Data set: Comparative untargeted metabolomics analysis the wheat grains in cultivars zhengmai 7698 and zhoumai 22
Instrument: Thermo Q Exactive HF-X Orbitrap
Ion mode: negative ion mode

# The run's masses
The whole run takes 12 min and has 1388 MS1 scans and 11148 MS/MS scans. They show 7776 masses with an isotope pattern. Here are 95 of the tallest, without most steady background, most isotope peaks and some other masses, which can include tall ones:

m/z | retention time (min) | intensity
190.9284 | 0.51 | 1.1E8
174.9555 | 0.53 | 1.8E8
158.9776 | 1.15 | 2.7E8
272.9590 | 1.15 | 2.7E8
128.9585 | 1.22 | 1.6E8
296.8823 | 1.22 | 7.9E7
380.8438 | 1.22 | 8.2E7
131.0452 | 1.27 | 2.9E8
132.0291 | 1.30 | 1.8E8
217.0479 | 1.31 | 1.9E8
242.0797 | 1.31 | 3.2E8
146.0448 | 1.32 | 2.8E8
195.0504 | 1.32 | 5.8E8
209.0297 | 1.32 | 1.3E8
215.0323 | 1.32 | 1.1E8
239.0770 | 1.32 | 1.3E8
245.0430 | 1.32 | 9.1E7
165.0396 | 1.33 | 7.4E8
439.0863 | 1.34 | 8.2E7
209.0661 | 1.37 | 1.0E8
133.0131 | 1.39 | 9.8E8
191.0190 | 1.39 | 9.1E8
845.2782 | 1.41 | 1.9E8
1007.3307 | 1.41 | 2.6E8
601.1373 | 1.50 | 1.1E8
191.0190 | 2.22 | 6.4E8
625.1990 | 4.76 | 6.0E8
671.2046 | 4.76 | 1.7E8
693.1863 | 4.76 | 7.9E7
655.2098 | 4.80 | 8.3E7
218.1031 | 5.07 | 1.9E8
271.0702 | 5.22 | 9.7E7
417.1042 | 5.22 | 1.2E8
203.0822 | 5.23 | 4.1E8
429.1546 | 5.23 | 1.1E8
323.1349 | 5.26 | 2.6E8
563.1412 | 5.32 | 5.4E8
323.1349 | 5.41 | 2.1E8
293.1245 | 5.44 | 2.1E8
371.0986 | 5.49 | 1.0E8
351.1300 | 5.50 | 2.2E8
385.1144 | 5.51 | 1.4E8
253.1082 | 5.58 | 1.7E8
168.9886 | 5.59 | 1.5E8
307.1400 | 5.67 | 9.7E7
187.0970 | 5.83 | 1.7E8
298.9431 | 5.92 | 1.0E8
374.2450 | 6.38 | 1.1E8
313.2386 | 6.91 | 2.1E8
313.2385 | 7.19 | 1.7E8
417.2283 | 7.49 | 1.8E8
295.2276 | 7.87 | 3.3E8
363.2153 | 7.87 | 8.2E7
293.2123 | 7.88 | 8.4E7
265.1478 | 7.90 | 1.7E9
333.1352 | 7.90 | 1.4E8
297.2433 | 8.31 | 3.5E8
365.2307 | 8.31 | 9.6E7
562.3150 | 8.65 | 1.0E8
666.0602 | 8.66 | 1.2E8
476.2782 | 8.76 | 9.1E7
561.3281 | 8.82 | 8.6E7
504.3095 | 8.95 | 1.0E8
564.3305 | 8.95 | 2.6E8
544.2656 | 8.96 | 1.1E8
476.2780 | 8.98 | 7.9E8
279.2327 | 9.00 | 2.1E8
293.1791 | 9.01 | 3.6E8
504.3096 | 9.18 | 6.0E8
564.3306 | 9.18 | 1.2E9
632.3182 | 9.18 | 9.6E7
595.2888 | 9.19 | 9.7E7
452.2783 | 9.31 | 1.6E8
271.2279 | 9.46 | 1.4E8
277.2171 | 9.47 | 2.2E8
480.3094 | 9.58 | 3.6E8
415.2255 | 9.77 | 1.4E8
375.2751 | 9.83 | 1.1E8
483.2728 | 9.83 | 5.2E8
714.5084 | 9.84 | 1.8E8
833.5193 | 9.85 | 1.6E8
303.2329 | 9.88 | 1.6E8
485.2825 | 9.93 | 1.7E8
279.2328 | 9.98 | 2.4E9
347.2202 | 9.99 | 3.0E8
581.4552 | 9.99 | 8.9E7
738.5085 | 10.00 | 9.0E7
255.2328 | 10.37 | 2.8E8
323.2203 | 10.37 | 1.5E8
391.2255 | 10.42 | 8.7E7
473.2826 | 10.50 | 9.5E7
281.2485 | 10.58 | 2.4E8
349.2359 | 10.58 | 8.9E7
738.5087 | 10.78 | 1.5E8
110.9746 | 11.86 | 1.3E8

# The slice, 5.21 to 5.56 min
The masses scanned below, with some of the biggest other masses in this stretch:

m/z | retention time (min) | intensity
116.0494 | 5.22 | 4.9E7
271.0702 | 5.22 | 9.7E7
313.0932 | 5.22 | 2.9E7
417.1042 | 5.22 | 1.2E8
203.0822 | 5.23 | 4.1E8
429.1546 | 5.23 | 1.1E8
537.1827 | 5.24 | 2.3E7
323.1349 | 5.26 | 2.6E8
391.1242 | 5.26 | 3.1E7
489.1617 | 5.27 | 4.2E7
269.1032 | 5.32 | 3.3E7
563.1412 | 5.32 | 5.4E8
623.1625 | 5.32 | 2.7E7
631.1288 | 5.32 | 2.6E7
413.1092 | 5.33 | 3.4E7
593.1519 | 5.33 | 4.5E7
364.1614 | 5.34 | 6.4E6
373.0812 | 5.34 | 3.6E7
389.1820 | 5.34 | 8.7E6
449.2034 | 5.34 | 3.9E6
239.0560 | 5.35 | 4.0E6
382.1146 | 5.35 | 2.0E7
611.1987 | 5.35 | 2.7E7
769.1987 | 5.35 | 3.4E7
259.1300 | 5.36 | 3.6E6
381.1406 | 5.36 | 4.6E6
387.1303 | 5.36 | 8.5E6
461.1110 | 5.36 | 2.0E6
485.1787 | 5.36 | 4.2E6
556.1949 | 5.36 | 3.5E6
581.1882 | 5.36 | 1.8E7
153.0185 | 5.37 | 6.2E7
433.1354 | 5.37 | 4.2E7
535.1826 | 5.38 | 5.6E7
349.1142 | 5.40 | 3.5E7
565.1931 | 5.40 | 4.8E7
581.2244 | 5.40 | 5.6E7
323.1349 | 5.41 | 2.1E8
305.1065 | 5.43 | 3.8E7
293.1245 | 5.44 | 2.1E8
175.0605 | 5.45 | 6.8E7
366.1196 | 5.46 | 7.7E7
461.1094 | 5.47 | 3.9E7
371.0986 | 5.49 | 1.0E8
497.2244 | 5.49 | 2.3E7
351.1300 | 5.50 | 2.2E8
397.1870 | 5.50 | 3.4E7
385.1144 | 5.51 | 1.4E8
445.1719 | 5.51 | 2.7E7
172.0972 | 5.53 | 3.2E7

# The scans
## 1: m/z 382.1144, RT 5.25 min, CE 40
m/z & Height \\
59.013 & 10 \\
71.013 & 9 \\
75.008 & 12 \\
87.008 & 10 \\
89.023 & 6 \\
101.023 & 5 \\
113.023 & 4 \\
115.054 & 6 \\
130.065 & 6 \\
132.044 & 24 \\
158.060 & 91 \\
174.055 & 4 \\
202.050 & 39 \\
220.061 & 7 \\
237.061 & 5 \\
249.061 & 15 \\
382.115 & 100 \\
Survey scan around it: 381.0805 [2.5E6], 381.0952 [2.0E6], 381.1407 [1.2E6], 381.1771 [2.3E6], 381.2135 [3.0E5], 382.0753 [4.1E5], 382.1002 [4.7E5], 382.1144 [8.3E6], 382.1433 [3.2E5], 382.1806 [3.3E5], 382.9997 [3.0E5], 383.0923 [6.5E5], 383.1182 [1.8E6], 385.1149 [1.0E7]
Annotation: Precursor loses C6H12O6 to 202.050.

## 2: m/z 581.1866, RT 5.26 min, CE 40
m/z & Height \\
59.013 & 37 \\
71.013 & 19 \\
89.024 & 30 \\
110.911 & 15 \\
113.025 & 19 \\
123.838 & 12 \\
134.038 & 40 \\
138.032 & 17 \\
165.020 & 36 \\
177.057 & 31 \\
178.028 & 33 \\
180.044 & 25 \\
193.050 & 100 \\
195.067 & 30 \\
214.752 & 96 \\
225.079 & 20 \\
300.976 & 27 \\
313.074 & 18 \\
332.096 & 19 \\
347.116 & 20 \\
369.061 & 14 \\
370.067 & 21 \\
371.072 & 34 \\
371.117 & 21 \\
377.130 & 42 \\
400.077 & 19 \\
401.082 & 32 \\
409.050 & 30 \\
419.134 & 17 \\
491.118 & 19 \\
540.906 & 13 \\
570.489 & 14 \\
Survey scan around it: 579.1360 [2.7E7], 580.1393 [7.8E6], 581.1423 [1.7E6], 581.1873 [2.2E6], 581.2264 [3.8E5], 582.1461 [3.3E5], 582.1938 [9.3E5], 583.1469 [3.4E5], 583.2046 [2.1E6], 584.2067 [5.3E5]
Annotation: Composition C27H33O14-; not identified further. A better scan would help confirm this.

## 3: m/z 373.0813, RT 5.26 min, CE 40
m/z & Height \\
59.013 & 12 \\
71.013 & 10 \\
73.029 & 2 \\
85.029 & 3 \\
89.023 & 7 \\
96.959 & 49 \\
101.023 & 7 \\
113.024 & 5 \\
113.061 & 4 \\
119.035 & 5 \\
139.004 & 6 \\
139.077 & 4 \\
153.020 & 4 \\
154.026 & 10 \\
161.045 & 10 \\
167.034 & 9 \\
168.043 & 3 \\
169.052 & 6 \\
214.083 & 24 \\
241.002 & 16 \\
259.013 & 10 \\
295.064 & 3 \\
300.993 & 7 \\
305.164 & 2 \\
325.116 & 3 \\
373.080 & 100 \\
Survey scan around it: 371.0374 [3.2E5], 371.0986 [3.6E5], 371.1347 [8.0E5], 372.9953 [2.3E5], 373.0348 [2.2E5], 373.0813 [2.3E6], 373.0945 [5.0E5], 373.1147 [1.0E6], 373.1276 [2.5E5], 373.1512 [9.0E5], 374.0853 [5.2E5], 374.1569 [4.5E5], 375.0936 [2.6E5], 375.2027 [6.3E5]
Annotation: Best ion formula, uncertain: C12H21O11S-. The spectrum may be mixed.
Assigned peaks: m/z 373.080 precursor; m/z 295.064 C10H15O10- (C2H6OS lost); m/z 214.083 C10H14O5-•; m/z 167.034 C8H7O4-; m/z 161.045 C6H9O5-; m/z 154.026 C7H6O4-•; m/z 113.061 C6H9O2-; m/z 113.024 C5H5O3-; m/z 101.023 C4H5O3-; m/z 96.959 HO4S-; m/z 89.023 C3H5O3-; m/z 85.029 C4H5O2-; m/z 73.029 C3H5O2-; m/z 71.013 C3H3O2-; m/z 59.013 C2H3O2-

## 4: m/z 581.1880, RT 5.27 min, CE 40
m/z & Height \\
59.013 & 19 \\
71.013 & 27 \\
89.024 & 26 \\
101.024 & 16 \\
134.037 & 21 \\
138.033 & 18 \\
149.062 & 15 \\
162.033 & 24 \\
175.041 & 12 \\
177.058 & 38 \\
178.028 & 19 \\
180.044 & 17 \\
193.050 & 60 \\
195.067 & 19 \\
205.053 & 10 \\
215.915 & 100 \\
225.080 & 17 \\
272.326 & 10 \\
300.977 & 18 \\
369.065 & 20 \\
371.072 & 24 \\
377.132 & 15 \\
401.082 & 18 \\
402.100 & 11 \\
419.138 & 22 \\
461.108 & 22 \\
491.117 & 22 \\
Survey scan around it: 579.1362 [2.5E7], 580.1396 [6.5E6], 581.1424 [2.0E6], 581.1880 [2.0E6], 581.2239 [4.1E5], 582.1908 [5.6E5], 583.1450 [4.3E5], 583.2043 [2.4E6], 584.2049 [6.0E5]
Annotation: Composition C27H33O14-; not identified further. This ion alone may not settle the call. The spectrum may be mixed.

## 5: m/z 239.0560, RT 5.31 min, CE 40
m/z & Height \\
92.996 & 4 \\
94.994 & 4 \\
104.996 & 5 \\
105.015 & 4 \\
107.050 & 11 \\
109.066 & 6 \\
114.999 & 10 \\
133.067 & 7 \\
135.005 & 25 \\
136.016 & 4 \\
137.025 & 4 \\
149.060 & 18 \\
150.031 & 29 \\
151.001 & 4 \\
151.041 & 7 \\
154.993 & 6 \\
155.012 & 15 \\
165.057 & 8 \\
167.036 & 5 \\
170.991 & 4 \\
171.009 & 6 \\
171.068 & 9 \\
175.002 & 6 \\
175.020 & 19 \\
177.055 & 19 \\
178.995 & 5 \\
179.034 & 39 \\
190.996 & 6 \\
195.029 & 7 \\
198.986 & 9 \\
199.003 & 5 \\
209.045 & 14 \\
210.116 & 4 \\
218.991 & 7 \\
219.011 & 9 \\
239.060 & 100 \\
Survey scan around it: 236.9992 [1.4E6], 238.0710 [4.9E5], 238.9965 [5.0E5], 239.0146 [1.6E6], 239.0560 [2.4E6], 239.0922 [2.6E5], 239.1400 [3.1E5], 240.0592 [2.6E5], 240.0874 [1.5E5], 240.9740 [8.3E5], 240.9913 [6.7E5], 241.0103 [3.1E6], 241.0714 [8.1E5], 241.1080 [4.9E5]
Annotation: Precursor loses CH2O to 209.045, C2H4O2 to 179.034. The spectrum may be mixed.

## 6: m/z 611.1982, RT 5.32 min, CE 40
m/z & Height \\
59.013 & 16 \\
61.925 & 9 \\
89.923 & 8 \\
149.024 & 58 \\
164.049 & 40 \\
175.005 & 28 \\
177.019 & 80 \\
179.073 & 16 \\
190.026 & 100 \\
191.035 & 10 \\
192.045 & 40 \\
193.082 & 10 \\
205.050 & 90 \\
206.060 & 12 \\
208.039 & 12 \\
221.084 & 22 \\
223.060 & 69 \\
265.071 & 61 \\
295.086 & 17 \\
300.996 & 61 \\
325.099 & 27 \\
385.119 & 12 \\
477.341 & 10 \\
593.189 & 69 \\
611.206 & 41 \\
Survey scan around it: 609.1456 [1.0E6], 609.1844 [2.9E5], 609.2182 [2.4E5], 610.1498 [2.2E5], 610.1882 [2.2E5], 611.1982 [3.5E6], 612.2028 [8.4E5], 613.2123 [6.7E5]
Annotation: Composition C28H35O15-; not identified further.
Assigned peaks: m/z 265.071 C13H13O6-; m/z 223.060 C11H11O5-; m/z 205.050 C11H9O4-; m/z 191.035 C10H7O4-; m/z 190.026 C10H6O4-•; m/z 177.019 C9H5O4-; m/z 149.024 C8H5O3-; m/z 59.013 C2H3O2-

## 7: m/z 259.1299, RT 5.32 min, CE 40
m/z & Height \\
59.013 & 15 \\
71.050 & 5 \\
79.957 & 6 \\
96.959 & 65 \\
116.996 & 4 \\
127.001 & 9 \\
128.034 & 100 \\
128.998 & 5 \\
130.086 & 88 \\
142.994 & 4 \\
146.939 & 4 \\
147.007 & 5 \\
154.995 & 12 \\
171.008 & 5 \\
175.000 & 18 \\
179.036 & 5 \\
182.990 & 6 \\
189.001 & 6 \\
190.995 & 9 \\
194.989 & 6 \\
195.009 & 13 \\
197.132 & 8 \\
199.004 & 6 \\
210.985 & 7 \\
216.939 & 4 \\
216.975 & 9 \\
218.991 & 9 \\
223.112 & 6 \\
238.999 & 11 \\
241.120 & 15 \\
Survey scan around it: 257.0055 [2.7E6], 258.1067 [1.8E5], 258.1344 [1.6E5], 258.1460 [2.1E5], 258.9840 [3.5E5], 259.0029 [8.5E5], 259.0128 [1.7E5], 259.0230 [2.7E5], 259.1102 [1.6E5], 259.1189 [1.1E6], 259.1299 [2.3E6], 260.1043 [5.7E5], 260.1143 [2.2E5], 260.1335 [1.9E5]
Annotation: Composition C11H19N2O5-; not identified further.
Assigned peaks: m/z 130.086 C6H12NO2-; m/z 128.034 C5H6NO3-; m/z 71.050 C4H7O-; m/z 59.013 C2H3O2-

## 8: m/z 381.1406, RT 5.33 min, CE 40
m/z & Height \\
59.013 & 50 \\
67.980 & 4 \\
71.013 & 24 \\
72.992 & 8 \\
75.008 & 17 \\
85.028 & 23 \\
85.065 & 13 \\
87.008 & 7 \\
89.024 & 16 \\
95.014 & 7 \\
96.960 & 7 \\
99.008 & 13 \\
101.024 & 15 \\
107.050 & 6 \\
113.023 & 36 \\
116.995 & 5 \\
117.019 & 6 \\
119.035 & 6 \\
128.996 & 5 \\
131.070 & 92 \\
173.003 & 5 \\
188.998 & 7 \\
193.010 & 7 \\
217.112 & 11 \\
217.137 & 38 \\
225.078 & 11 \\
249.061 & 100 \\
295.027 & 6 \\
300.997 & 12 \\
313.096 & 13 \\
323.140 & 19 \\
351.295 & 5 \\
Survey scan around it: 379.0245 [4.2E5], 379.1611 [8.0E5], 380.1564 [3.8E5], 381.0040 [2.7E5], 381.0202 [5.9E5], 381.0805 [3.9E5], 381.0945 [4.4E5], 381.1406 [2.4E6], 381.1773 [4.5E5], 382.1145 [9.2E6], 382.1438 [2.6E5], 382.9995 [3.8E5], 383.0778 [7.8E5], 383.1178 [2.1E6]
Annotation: Not annotated.

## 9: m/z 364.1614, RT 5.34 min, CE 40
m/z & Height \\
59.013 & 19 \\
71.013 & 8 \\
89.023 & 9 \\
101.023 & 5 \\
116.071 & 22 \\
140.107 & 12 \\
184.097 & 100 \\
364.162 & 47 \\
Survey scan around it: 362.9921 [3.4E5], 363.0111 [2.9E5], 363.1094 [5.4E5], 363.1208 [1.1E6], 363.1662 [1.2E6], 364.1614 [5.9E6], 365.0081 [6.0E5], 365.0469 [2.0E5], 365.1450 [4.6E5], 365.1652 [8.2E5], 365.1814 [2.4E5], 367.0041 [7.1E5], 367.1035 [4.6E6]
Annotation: Ion C15H26NO9-, likely [M-H]- of C15H27NO9; structure open.
Assigned peaks: m/z 364.162 precursor; m/z 184.097 C9H14NO3-; m/z 140.107 C8H14NO-; m/z 116.071 C5H10NO2-; m/z 101.023 C4H5O3-; m/z 89.023 C3H5O3-; m/z 71.013 C3H3O2-; m/z 59.013 C2H3O2-

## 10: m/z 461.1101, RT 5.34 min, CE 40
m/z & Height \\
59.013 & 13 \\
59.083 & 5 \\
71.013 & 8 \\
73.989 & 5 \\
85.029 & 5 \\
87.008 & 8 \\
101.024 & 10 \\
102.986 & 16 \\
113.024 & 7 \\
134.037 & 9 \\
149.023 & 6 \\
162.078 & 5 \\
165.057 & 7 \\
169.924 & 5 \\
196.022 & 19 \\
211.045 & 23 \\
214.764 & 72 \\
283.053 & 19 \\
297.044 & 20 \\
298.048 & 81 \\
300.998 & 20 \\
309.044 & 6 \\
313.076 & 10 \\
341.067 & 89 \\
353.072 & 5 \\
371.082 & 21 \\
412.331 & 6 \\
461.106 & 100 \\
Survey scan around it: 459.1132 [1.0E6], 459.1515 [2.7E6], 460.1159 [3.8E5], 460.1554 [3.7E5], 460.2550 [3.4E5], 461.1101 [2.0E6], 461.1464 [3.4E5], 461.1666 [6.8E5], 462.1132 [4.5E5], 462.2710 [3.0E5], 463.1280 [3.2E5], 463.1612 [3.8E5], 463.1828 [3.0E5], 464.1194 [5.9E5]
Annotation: Composition C22H21O11-; not identified further.

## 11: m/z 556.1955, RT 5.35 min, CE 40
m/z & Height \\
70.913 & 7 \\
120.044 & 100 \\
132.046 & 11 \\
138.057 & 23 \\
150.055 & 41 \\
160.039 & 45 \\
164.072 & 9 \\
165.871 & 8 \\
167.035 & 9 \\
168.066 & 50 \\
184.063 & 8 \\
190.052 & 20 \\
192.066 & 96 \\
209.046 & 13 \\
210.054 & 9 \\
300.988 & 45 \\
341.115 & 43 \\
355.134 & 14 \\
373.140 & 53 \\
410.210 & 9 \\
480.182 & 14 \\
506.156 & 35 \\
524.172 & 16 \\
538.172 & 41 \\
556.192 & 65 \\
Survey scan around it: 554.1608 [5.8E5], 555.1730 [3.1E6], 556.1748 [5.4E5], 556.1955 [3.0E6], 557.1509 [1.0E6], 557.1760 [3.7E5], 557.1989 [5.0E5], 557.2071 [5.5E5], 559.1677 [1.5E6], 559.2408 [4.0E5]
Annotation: No confident match or formula.

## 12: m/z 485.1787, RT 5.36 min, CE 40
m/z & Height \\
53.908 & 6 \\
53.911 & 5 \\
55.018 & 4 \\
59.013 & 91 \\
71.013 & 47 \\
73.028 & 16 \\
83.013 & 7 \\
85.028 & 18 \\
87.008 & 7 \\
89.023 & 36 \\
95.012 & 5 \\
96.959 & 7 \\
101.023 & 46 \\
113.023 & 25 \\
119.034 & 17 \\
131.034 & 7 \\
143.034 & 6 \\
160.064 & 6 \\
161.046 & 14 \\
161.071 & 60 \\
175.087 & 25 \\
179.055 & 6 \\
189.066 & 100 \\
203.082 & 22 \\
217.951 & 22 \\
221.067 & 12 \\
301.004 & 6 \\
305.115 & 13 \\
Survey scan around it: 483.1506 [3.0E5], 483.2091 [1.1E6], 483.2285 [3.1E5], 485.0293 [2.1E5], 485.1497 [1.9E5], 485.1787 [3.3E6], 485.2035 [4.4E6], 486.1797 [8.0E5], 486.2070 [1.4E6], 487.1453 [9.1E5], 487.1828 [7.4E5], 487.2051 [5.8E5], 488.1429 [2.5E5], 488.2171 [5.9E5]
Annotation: Ion C21H29N2O11-, likely [M-H]- of C21H30N2O11; structure open.
Assigned peaks: m/z 221.067 C11H11NO4-•; m/z 203.082 C11H11N2O2-; m/z 189.066 C10H9N2O2-; m/z 179.055 C6H11O6-; m/z 175.087 C10H11N2O-; m/z 161.071 C9H9N2O-; m/z 161.046 C9H7NO2-•; m/z 143.034 C6H7O4-; m/z 131.034 C5H7O4-; m/z 119.034 C4H7O4-; m/z 113.023 C5H5O3-; m/z 101.023 C4H5O3-; m/z 95.012 C5H3O2-; m/z 89.023 C3H5O3-; m/z 87.008 C3H3O3-; m/z 85.028 C4H5O2-; m/z 83.013 C4H3O2-; m/z 73.028 C3H5O2-; m/z 71.013 C3H3O2-; m/z 59.013 C2H3O2-; m/z 55.018 C3H3O-

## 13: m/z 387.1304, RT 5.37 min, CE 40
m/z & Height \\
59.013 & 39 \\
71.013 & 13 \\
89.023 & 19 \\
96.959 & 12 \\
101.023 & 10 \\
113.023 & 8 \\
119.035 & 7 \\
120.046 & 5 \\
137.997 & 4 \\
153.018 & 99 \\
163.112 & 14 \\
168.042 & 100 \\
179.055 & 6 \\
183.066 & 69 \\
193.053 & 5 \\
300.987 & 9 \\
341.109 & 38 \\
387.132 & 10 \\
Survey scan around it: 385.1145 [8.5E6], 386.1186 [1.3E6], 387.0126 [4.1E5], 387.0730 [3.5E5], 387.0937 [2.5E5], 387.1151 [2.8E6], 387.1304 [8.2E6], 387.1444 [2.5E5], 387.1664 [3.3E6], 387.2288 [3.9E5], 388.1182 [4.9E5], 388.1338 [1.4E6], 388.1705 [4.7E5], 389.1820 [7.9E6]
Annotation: Ion C17H23O10-, likely [M-H]- of C17H24O10; structure open.
Assigned peaks: m/z 387.132 precursor; m/z 183.066 C9H11O4-; m/z 179.055 C6H11O6-; m/z 168.042 C8H8O4-•; m/z 163.112 C11H15O-; m/z 153.018 C7H5O4-; m/z 113.023 C5H5O3-; m/z 101.023 C4H5O3-; m/z 89.023 C3H5O3-; m/z 71.013 C3H3O2-; m/z 59.013 C2H3O2-

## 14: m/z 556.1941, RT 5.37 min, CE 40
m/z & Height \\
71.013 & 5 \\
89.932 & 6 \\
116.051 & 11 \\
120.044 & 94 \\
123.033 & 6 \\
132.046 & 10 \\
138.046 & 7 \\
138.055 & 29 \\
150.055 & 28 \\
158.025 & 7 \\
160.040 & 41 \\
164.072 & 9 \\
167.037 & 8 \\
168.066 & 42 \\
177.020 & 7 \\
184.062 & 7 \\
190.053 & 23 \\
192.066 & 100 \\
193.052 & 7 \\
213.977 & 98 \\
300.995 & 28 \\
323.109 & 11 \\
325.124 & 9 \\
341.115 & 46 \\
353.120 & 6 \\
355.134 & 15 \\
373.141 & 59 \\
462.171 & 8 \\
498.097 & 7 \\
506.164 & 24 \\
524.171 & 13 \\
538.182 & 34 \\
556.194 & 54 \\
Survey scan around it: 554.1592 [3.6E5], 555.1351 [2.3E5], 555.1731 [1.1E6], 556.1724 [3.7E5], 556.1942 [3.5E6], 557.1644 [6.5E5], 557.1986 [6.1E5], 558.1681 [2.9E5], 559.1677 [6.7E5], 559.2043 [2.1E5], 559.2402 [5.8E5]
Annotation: Formula only (level 4): C26H29F2N7O3S, [M-H]-.
Assigned peaks: m/z 556.194 precursor; m/z 538.182 C26H26F2N7O2S- (H2O lost); m/z 506.164 C26H25FN5O3S- (H3FN2 lost); m/z 138.055 C7H8NO2-; m/z 138.046 C6H5FN3-; m/z 132.046 C5H7FNO2-; m/z 120.044 C7H6NO-; m/z 71.013 C3H3O2-

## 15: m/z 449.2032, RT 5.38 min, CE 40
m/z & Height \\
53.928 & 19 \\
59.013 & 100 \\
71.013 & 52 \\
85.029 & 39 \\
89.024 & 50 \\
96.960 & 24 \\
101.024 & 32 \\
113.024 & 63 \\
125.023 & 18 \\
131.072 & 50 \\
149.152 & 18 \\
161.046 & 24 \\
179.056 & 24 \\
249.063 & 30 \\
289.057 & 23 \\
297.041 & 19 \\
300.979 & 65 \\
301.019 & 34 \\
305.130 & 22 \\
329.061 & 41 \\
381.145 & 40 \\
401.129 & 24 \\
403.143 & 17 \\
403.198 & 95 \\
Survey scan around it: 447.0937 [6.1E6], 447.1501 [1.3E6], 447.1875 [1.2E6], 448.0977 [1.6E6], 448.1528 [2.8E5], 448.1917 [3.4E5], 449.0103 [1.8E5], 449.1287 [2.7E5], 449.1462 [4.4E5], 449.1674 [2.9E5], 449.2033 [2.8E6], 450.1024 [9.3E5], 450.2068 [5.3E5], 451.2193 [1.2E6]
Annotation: No annotation.

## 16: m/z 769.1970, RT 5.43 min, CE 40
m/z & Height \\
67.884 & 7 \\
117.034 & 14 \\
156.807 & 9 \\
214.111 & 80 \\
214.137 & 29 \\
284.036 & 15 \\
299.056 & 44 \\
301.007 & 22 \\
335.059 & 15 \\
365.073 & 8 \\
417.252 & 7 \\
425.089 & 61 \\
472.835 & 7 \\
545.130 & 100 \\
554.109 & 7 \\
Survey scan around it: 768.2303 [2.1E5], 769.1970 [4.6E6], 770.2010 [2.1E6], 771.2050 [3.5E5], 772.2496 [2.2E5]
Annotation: Composition C37H37O18-; not identified further. A better scan would help confirm this.

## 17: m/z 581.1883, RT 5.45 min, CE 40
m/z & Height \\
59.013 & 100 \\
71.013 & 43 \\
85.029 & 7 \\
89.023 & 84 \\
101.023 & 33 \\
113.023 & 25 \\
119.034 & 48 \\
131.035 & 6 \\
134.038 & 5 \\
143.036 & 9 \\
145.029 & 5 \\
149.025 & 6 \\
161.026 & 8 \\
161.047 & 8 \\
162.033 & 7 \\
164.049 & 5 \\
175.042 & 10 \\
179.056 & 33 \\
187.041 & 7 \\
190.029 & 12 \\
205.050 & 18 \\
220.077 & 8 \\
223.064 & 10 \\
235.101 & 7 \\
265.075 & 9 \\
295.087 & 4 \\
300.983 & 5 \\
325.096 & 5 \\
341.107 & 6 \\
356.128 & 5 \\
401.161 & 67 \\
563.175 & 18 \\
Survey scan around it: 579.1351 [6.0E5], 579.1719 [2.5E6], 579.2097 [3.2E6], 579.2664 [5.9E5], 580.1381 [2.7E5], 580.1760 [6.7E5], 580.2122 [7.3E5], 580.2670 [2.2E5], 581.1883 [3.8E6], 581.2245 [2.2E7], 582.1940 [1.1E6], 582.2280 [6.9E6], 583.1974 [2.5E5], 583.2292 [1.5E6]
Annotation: Composition C27H33O14-; not identified further. This ion alone may not settle the call.
Assigned peaks: m/z 563.175 C27H31O13- (H2O lost); m/z 341.107 C12H21O11-; m/z 205.050 C11H9O4-; m/z 179.056 C6H11O6-; m/z 145.029 C9H5O2-; m/z 131.035 C5H7O4-; m/z 119.034 C4H7O4-; m/z 113.023 C5H5O3-; m/z 101.023 C4H5O3-; m/z 89.023 C3H5O3-; m/z 85.029 C4H5O2-; m/z 71.013 C3H3O2-; m/z 59.013 C2H3O2-

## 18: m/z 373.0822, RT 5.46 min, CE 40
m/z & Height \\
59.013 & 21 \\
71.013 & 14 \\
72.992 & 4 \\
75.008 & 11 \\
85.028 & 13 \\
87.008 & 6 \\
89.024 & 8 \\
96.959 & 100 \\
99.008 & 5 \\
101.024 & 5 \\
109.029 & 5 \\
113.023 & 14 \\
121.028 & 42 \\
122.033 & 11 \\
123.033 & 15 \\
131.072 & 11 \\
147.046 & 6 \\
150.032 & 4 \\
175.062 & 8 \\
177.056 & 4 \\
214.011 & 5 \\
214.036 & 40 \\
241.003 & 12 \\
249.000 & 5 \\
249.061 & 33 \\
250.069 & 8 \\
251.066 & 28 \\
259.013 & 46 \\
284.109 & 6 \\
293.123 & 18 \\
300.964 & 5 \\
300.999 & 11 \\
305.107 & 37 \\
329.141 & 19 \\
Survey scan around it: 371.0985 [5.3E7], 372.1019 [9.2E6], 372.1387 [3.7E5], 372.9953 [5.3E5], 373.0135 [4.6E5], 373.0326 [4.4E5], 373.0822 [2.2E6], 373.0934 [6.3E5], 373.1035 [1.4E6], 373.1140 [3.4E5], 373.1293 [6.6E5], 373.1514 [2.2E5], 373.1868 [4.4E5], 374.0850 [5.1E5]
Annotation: Ion C12H21O11S-, likely [M-H]- of C12H22O11S; structure open. The spectrum may be mixed.

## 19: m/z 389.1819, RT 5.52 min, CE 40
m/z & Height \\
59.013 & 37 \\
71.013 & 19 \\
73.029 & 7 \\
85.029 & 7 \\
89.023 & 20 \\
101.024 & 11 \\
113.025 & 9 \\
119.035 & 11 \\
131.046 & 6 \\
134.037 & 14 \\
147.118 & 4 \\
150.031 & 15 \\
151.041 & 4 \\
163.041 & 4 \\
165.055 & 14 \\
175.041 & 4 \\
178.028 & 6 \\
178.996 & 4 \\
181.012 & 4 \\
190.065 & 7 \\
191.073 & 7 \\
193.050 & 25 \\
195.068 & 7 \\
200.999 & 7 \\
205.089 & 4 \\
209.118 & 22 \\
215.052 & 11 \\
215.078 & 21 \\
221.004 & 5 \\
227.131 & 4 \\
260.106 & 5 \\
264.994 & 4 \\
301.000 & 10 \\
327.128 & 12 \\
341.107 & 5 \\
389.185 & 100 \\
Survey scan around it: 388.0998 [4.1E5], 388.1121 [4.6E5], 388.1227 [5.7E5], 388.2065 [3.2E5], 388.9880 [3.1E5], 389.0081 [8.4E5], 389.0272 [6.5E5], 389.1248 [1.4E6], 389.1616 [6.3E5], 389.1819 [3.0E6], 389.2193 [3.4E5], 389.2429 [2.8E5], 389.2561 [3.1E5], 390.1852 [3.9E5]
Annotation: Precursor loses C6H12O6 to 209.118. The spectrum may be mixed.

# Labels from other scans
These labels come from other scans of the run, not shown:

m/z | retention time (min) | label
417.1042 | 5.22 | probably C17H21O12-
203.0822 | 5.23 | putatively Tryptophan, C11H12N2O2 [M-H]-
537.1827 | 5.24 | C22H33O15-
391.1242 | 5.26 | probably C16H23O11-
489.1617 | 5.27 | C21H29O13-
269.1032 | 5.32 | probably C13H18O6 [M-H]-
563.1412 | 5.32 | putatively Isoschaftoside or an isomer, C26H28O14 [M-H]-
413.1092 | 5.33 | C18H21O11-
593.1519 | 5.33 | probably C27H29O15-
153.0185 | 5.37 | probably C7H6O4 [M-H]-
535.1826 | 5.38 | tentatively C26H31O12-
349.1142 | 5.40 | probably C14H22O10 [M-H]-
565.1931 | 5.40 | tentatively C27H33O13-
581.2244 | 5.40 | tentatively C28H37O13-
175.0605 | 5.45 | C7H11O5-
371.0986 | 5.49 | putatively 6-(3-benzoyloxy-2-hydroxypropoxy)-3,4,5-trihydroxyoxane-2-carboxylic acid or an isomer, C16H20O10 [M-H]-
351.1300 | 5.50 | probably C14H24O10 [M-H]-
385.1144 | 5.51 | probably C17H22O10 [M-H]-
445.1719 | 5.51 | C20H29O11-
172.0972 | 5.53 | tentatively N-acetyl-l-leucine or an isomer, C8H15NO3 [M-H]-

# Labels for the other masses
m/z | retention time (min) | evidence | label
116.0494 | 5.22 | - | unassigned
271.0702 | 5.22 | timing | probably [M-H+HCOONa]- of the molecule that gives 203.0822 (putatively Tryptophan)
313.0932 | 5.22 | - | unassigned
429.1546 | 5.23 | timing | probably [2M+Na-2H]- of the molecule that gives 203.0822 (putatively Tryptophan)
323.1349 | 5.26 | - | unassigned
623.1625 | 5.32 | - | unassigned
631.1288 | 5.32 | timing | probably [M-H+HCOONa]- of the molecule that gives 563.1412 (putatively Isoschaftoside or an isomer)
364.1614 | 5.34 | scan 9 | probably C15H27NO9 [M-H]-
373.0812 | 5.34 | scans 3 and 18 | probably C12H22O11S [M-H]- (the spectrum may be mixed)
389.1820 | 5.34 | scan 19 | unassigned
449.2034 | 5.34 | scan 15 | unassigned
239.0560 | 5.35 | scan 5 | unassigned
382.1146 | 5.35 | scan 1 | unassigned
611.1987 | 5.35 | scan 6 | C28H35O15-
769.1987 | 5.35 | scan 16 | probably C37H37O18-
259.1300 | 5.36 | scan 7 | C11H19N2O5-
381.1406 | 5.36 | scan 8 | unassigned
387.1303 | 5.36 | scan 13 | probably C17H24O10 [M-H]-
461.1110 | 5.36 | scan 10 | probably C22H21O11-
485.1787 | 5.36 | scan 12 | probably C21H30N2O11 [M-H]-
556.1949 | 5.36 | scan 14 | probably C26H29F2N7O3S [M-H]-
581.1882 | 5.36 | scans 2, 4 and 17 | probably C27H33O14-
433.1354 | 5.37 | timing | probably [M+HCOO]- of the molecule that gives 387.1303 (C17H24O10)
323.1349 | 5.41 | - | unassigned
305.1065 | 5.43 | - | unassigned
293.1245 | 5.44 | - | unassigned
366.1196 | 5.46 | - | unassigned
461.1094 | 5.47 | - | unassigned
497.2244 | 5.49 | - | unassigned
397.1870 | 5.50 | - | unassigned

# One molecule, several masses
- At 5.23 min, 3 masses probably come from one molecule, putatively Tryptophan (C11H12N2O2): 203.0822 [M-H]-, 271.0702 [M-H+HCOONa]- and 429.1546 [2M+Na-2H]-.
- At 5.32 min, 2 masses probably come from one molecule, putatively Isoschaftoside or an isomer (C26H28O14): 563.1412 [M-H]- and 631.1288 [M-H+HCOONa]-.
- At 5.36 min, 2 masses probably come from one molecule, C17H24O10: 387.1303 [M-H]- and 433.1354 [M+HCOO]-.